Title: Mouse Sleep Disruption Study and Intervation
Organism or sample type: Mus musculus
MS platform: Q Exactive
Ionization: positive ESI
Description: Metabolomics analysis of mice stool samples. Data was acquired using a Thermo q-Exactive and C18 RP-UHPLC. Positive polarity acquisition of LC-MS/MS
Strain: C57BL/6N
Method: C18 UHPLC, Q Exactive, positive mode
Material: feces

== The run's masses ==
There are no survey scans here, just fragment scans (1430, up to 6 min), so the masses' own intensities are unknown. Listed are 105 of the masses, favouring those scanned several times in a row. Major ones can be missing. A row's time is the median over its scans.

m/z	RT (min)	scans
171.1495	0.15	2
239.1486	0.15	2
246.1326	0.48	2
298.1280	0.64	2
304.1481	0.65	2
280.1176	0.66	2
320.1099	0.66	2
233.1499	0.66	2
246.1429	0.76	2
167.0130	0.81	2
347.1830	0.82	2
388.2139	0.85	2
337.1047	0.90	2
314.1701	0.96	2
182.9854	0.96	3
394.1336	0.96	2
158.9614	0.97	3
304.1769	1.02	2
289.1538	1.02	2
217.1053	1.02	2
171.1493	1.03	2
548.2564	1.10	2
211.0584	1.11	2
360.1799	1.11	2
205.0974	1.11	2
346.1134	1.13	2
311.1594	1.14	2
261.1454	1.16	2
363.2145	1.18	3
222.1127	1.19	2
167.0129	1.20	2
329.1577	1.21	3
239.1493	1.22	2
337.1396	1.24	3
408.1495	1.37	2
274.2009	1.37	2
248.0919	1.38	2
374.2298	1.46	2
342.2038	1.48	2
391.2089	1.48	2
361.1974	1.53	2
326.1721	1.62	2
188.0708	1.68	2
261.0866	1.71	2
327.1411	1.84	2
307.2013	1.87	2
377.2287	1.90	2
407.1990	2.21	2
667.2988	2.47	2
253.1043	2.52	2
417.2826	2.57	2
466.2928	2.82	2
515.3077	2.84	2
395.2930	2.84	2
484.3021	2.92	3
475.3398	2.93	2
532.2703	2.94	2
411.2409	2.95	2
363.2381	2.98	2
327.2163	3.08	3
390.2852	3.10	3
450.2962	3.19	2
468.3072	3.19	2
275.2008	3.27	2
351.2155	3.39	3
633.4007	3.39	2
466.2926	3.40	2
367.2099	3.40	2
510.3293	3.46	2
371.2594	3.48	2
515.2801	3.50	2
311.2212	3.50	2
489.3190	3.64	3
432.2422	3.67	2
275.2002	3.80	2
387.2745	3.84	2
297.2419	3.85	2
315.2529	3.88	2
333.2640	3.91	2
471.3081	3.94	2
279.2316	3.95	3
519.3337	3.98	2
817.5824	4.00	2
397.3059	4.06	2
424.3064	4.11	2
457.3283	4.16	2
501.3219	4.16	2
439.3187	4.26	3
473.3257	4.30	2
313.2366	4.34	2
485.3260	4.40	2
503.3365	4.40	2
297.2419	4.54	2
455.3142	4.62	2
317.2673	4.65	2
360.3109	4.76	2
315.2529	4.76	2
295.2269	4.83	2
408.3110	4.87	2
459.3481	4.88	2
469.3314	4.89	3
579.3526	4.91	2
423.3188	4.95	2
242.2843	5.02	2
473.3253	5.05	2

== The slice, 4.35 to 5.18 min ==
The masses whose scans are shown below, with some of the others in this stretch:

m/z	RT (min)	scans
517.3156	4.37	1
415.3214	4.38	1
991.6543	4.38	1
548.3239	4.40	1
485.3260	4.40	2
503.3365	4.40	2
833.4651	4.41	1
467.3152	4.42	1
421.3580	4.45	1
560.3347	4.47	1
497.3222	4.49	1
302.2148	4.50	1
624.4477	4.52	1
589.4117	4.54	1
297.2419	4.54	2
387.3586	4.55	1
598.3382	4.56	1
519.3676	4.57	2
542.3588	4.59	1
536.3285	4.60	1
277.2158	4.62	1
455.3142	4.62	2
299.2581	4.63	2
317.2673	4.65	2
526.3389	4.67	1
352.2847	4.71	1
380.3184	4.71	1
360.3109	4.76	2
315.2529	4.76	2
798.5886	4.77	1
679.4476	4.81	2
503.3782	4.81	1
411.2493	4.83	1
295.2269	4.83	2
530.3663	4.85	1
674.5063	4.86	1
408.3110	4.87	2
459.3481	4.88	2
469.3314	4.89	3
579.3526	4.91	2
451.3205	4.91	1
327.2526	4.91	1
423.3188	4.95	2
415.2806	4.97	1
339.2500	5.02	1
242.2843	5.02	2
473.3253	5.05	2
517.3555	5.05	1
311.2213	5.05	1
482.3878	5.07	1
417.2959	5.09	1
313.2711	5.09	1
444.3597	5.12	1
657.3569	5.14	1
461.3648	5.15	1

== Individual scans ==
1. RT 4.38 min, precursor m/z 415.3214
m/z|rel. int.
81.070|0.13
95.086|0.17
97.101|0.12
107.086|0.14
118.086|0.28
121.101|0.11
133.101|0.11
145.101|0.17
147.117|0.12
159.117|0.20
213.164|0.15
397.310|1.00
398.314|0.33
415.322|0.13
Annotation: Likely trihydroxycholestanoic acid, CC(CCCC(C)C1CCC2C3C(O)CC4CC(O)CCC4(C)C3CC(O)C12C)C(=O)O or a close isomer (C27H46O5, [M+H-2H2O]+). Likely class: Steroids and steroid derivatives.
Peak assignments: m/z 415.322 C27H43O3+ precursor; m/z 397.310 C27H41O2+; m/z 213.164 C16H21+; m/z 159.117 C12H15+; m/z 147.117 C11H15+; m/z 145.101 C11H13+; m/z 107.086 C8H11+; m/z 97.101 C7H13+; m/z 95.086 C7H11+; m/z 81.070 C6H9+
Structure candidates for C27H46O5 [M+H-2H2O]+, most likely first: trihydroxycholestanoic acid, CC(CCCC(C)C1CCC2C3C(O)CC4CC(O)CCC4(C)C3CC(O)C12C)C(=O)O 21%; CC(CCCC(C)C1CC(O)C2C3C(O)CC4CC(O)CCC4(C)C3CCC12C)C(=O)O 6%; CCC1C(O)C2C(CC(O)C3(C)C(C(C)CC(C)C(=O)O)CCC23)C2(C)CCC(O)CC12 4%; something else 69%

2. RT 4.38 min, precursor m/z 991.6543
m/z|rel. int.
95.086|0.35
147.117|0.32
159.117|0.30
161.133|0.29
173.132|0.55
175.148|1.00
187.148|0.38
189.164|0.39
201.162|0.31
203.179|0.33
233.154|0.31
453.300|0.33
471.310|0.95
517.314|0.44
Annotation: Small ions: 173.132 C13H17+, 161.133 C12H17+, 159.117 C12H15+, 147.117 C11H15+, 95.086 C7H11+. No formula scored well. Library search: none.

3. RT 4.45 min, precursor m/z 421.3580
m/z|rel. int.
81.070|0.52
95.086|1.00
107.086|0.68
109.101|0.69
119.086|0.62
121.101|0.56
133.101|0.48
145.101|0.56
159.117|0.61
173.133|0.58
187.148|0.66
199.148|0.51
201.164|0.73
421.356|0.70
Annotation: Small ions: 173.133 C13H17+, 159.117 C12H15+, 145.101 C11H13+, 119.086 C9H11+, 109.101 C8H13+, 107.086 C8H11+, 95.086 C7H11+, 81.070 C6H9+. No formula scored well. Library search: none.

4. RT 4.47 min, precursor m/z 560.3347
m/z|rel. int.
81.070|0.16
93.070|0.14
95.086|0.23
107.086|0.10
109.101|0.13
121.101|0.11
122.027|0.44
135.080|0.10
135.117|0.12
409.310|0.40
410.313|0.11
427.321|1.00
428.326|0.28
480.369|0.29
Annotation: Mass differences fit HPO3 to 480.369. Candidate ion formulas, none certain: C28H51NO8P+ 0.58. If right, neutral C28H50NO8P, [M+H]+. Assuming C28H51NO8P+: assigned product ions: 480.369 C28H50NO5+, 409.310 C21H46O5P+, 135.117 C10H15+, 135.080 C9H11O+, 109.101 C8H13+, 107.086 C8H11+, 95.086 C7H11+, 93.070 C7H9+, 81.070 C6H9+. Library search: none.

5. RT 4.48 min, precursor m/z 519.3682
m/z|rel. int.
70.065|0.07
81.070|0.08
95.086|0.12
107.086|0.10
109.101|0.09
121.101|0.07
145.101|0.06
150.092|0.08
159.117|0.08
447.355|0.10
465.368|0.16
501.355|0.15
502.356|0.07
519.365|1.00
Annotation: Small ions: 159.117 C12H15+, 145.101 C11H13+, 109.101 C8H13+, 107.086 C8H11+, 95.086 C7H11+, 81.070 C6H9+, 70.065 C4H8N+. No formula scored well. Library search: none.

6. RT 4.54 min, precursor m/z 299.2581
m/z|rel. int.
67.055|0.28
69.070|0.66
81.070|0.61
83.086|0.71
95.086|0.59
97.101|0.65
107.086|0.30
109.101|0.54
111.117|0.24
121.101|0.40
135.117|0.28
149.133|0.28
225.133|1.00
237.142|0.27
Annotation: Composition C18H35O3+; not identified further.
Peak assignments: m/z 149.133 C11H17+; m/z 135.117 C10H15+; m/z 111.117 C8H15+; m/z 109.101 C8H13+; m/z 107.086 C8H11+; m/z 97.101 C7H13+; m/z 95.086 C7H11+; m/z 83.086 C6H11+; m/z 81.070 C6H9+; m/z 69.070 C5H9+; m/z 67.055 C5H7+

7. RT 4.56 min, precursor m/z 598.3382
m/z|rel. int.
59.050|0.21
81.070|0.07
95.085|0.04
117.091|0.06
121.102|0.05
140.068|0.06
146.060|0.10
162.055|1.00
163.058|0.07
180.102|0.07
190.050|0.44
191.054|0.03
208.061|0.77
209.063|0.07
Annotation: Small ions: 81.070 C6H9+, 59.050 C3H7O+. No formula scored well. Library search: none.

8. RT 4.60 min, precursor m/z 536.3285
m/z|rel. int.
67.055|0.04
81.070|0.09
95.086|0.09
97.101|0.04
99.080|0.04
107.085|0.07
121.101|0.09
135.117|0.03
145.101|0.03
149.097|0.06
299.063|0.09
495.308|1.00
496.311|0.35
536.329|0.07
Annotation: Small ions: 149.097 C10H13O+, 107.085 C8H11+, 95.086 C7H11+, 81.070 C6H9+. No formula scored well. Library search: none.

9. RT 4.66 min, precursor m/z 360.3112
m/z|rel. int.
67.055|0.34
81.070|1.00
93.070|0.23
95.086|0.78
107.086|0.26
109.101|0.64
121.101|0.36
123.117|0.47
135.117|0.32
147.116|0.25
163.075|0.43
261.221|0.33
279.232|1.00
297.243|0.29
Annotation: C20H42NO4+; most likely C20H38O4 as [M+NH4]+. No structure assigned.
Peak assignments: m/z 297.243 C18H33O3+; m/z 279.232 C18H31O2+; m/z 261.221 C18H29O+; m/z 147.116 C11H15+; m/z 135.117 C10H15+; m/z 123.117 C9H15+; m/z 109.101 C8H13+; m/z 107.086 C8H11+; m/z 95.086 C7H11+; m/z 93.070 C7H9+; m/z 81.070 C6H9+; m/z 67.055 C5H7+

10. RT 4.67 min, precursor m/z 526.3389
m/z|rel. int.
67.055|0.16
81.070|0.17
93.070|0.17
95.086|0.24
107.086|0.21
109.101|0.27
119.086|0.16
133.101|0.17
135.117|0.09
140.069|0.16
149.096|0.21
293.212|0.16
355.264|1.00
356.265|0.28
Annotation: C28H48NO8+; most likely C28H44O8 as [M+NH4]+. No structure assigned.
Peak assignments: m/z 293.212 C18H29O3+; m/z 149.096 C10H13O+; m/z 135.117 C10H15+; m/z 119.086 C9H11+; m/z 109.101 C8H13+; m/z 107.086 C8H11+; m/z 95.086 C7H11+; m/z 93.070 C7H9+; m/z 81.070 C6H9+; m/z 67.055 C5H7+
Structure candidates for C28H44O8 [M+NH4]+, most likely first: CA Succinoyl AP1 5, CC(CCC(=O)O)C1CCC2C3C(O)CC4CC(OC(=O)CCC(=O)O)CCC4(C)C3CC(O)C12C 14%; something else 86%

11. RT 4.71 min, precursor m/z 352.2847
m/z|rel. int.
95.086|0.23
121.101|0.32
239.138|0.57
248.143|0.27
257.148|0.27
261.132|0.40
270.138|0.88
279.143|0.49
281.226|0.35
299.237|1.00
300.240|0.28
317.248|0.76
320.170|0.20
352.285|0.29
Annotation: C21H38NO3+; most likely C21H34O3 as [M+NH4]+. No structure assigned.
Peak assignments: m/z 352.285 C21H38NO3+ precursor; m/z 317.248 C21H33O2+; m/z 299.237 C21H31O+; m/z 281.226 C21H29+; m/z 95.086 C7H11+
Structure candidates for C21H34O3 [M+NH4]+, most likely first: CC(=O)C1CCC2C3CC(O)C4CC(O)CCC4(C)C3CCC12C 27%; 5alpha-pregnan-3alpha,11beta-diol-20-one, CC(=O)C1CCC2C3CCC4CC(O)CCC4(C)C3C(O)CC12C 20%; 3alpha,12alpha-Dihydroxy-5beta-pregnan-20-one, CC(=O)C1CCC2C3CCC4CC(O)CCC4(C)C3CC(O)C12C 10%; CC(=O)C1CCC2C3CCC4CC(O)(O)CCC4(C)C3CCC12C 6%; 3beta,14beta-dihydroxy-5beta-pregnane-20-one, CC(=O)C1CCC2(O)C3CCC4CC(O)CCC4(C)C3CCC12C 5%; something else 32%

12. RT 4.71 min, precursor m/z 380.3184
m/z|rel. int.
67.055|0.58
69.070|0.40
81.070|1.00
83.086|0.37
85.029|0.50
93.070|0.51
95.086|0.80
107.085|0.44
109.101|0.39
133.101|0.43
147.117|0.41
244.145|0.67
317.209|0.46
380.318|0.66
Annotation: Small ions: 147.117 C11H15+, 109.101 C8H13+, 107.085 C8H11+, 95.086 C7H11+, 93.070 C7H9+, 85.029 C4H5O2+, 83.086 C6H11+, 81.070 C6H9+, 69.070 C5H9+, 67.055 C5H7+. No formula scored well. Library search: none.

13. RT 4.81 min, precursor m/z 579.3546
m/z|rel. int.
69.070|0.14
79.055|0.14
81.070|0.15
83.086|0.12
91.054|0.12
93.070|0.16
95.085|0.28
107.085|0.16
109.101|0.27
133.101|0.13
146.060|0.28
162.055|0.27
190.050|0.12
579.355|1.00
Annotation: Small ions: 109.101 C8H13+, 107.085 C8H11+, 95.085 C7H11+, 93.070 C7H9+, 91.054 C7H7+, 83.086 C6H11+, 81.070 C6H9+, 79.055 C6H7+, 69.070 C5H9+. No formula scored well. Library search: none.

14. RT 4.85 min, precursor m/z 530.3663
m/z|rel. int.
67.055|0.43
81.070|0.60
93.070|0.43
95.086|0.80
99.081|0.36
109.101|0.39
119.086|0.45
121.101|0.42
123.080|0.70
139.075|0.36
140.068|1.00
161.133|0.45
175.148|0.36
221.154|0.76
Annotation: Small ions: 161.133 C12H17+, 119.086 C9H11+, 109.101 C8H13+, 95.086 C7H11+, 93.070 C7H9+, 81.070 C6H9+, 67.055 C5H7+. Candidate ion formulas, none certain: C26H53NNaO8+ 0.16. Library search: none.

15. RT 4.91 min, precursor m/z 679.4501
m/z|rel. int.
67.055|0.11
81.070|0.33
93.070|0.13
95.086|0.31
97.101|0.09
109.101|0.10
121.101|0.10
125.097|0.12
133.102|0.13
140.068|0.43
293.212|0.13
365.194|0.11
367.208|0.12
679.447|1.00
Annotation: Small ions: 125.097 C8H13O+, 109.101 C8H13+, 97.101 C7H13+, 95.086 C7H11+, 93.070 C7H9+, 81.070 C6H9+, 67.055 C5H7+. No formula scored well. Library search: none.

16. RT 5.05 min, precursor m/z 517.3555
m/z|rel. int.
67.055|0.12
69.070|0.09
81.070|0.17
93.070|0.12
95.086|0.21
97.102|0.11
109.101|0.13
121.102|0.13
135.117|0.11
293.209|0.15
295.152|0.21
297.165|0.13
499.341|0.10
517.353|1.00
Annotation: Tentative composition C31H49O6+. This scan alone may not settle the call.
Peak assignments: m/z 517.353 C31H49O6+ precursor; m/z 499.341 C31H47O5+; m/z 135.117 C10H15+; m/z 109.101 C8H13+; m/z 97.102 C7H13+; m/z 95.086 C7H11+; m/z 93.070 C7H9+; m/z 81.070 C6H9+; m/z 69.070 C5H9+; m/z 67.055 C5H7+

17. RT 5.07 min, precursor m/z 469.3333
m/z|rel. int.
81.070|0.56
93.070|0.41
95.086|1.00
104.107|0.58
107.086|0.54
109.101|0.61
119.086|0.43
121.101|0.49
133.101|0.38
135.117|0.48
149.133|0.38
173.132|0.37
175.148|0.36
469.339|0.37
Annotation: Small ions: 173.132 C13H17+, 149.133 C11H17+, 135.117 C10H15+, 119.086 C9H11+, 109.101 C8H13+, 107.086 C8H11+, 104.107 C5H14NO+, 95.086 C7H11+, 93.070 C7H9+, 81.070 C6H9+. No formula scored well. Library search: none.

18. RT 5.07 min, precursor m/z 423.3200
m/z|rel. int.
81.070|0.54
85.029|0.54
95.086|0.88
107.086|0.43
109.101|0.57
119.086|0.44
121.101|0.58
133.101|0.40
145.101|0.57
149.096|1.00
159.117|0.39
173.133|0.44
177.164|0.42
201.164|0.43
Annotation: Tentative composition C24H43N2O4+. This scan alone may not settle the call.
Peak assignments: m/z 201.164 C15H21+; m/z 177.164 C13H21+; m/z 173.133 C13H17+; m/z 159.117 C12H15+; m/z 149.096 C10H13O+; m/z 145.101 C11H13+; m/z 119.086 C9H11+; m/z 109.101 C8H13+; m/z 107.086 C8H11+; m/z 95.086 C7H11+; m/z 85.029 C4H5O2+; m/z 81.070 C6H9+

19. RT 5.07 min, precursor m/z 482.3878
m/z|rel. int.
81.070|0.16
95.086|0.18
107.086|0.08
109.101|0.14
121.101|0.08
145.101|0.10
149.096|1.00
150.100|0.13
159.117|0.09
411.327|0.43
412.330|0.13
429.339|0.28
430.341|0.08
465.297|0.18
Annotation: Small ions: 159.117 C12H15+, 145.101 C11H13+, 109.101 C8H13+, 107.086 C8H11+, 95.086 C7H11+, 81.070 C6H9+. No formula scored well. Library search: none.

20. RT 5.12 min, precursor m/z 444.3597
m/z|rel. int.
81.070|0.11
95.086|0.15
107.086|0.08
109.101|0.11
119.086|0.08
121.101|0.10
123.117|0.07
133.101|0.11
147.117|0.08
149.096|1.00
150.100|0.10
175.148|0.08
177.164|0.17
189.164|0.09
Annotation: Small ions: 147.117 C11H15+, 123.117 C9H15+, 119.086 C9H11+, 109.101 C8H13+, 107.086 C8H11+, 95.086 C7H11+, 81.070 C6H9+. Candidate ion formulas, none certain: C25H51NO3P+ 0.10. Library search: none.

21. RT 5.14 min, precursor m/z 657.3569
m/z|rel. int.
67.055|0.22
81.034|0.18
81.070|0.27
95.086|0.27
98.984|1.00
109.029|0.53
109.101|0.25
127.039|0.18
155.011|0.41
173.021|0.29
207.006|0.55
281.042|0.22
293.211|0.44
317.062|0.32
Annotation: Small ions: 109.101 C8H13+, 95.086 C7H11+, 81.070 C6H9+, 81.034 C5H5O+, 67.055 C5H7+. No formula scored well. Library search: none.

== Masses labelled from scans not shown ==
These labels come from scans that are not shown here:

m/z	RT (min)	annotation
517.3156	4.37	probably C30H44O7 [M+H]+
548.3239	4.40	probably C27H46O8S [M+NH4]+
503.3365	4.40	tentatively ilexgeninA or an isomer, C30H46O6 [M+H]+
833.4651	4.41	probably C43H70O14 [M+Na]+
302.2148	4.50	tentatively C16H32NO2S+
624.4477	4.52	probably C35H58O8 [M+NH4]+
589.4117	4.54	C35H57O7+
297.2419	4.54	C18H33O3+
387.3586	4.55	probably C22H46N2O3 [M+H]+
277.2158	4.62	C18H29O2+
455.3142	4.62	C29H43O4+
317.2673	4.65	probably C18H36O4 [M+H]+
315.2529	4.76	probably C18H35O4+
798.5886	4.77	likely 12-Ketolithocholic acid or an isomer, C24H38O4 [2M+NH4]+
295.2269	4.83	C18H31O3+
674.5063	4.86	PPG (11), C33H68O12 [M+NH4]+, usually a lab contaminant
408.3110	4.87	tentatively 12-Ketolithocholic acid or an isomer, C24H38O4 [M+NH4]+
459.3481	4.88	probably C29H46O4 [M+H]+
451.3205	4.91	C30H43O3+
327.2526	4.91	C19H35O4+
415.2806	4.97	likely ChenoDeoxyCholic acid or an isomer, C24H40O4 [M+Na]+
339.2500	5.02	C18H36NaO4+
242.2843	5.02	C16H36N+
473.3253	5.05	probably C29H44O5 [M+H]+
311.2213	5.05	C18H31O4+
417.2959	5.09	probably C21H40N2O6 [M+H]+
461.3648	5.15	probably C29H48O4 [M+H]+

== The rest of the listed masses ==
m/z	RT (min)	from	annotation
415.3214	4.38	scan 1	likely trihydroxycholestanoic acid or an isomer, C27H46O5 [M+H-2H2O]+
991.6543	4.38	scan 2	no label
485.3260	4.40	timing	probably [M+H-H2O]+ of the molecule that gives 503.3365 (tentatively ilexgeninA or an isomer)
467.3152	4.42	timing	probably [M+H-2H2O]+ of the molecule that gives 503.3365 (tentatively ilexgeninA or an isomer)
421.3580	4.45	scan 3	no label
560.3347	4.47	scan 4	no label
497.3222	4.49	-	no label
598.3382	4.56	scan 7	no label
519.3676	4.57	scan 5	no label
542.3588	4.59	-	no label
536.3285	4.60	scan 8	no label
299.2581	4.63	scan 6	C18H35O3+
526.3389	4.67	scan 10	probably C28H44O8 [M+NH4]+
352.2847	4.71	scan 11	probably C21H34O3 [M+NH4]+
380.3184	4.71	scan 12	no label
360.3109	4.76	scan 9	probably C20H38O4 [M+NH4]+
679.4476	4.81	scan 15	no label
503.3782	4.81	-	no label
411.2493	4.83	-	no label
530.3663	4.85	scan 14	no label
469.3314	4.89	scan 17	no label
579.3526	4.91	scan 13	no label
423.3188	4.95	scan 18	tentatively C24H43N2O4+
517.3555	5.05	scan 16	tentatively C31H49O6+
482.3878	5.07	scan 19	no label
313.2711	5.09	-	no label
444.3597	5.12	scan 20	no label
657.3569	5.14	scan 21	no label

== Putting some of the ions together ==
- At 4.40 min, 3 masses probably come from one molecule, tentatively ilexgeninA or an isomer (C30H46O6): 503.3365 [M+H]+, 485.3260 [M+H-H2O]+ and 467.3152 [M+H-2H2O]+.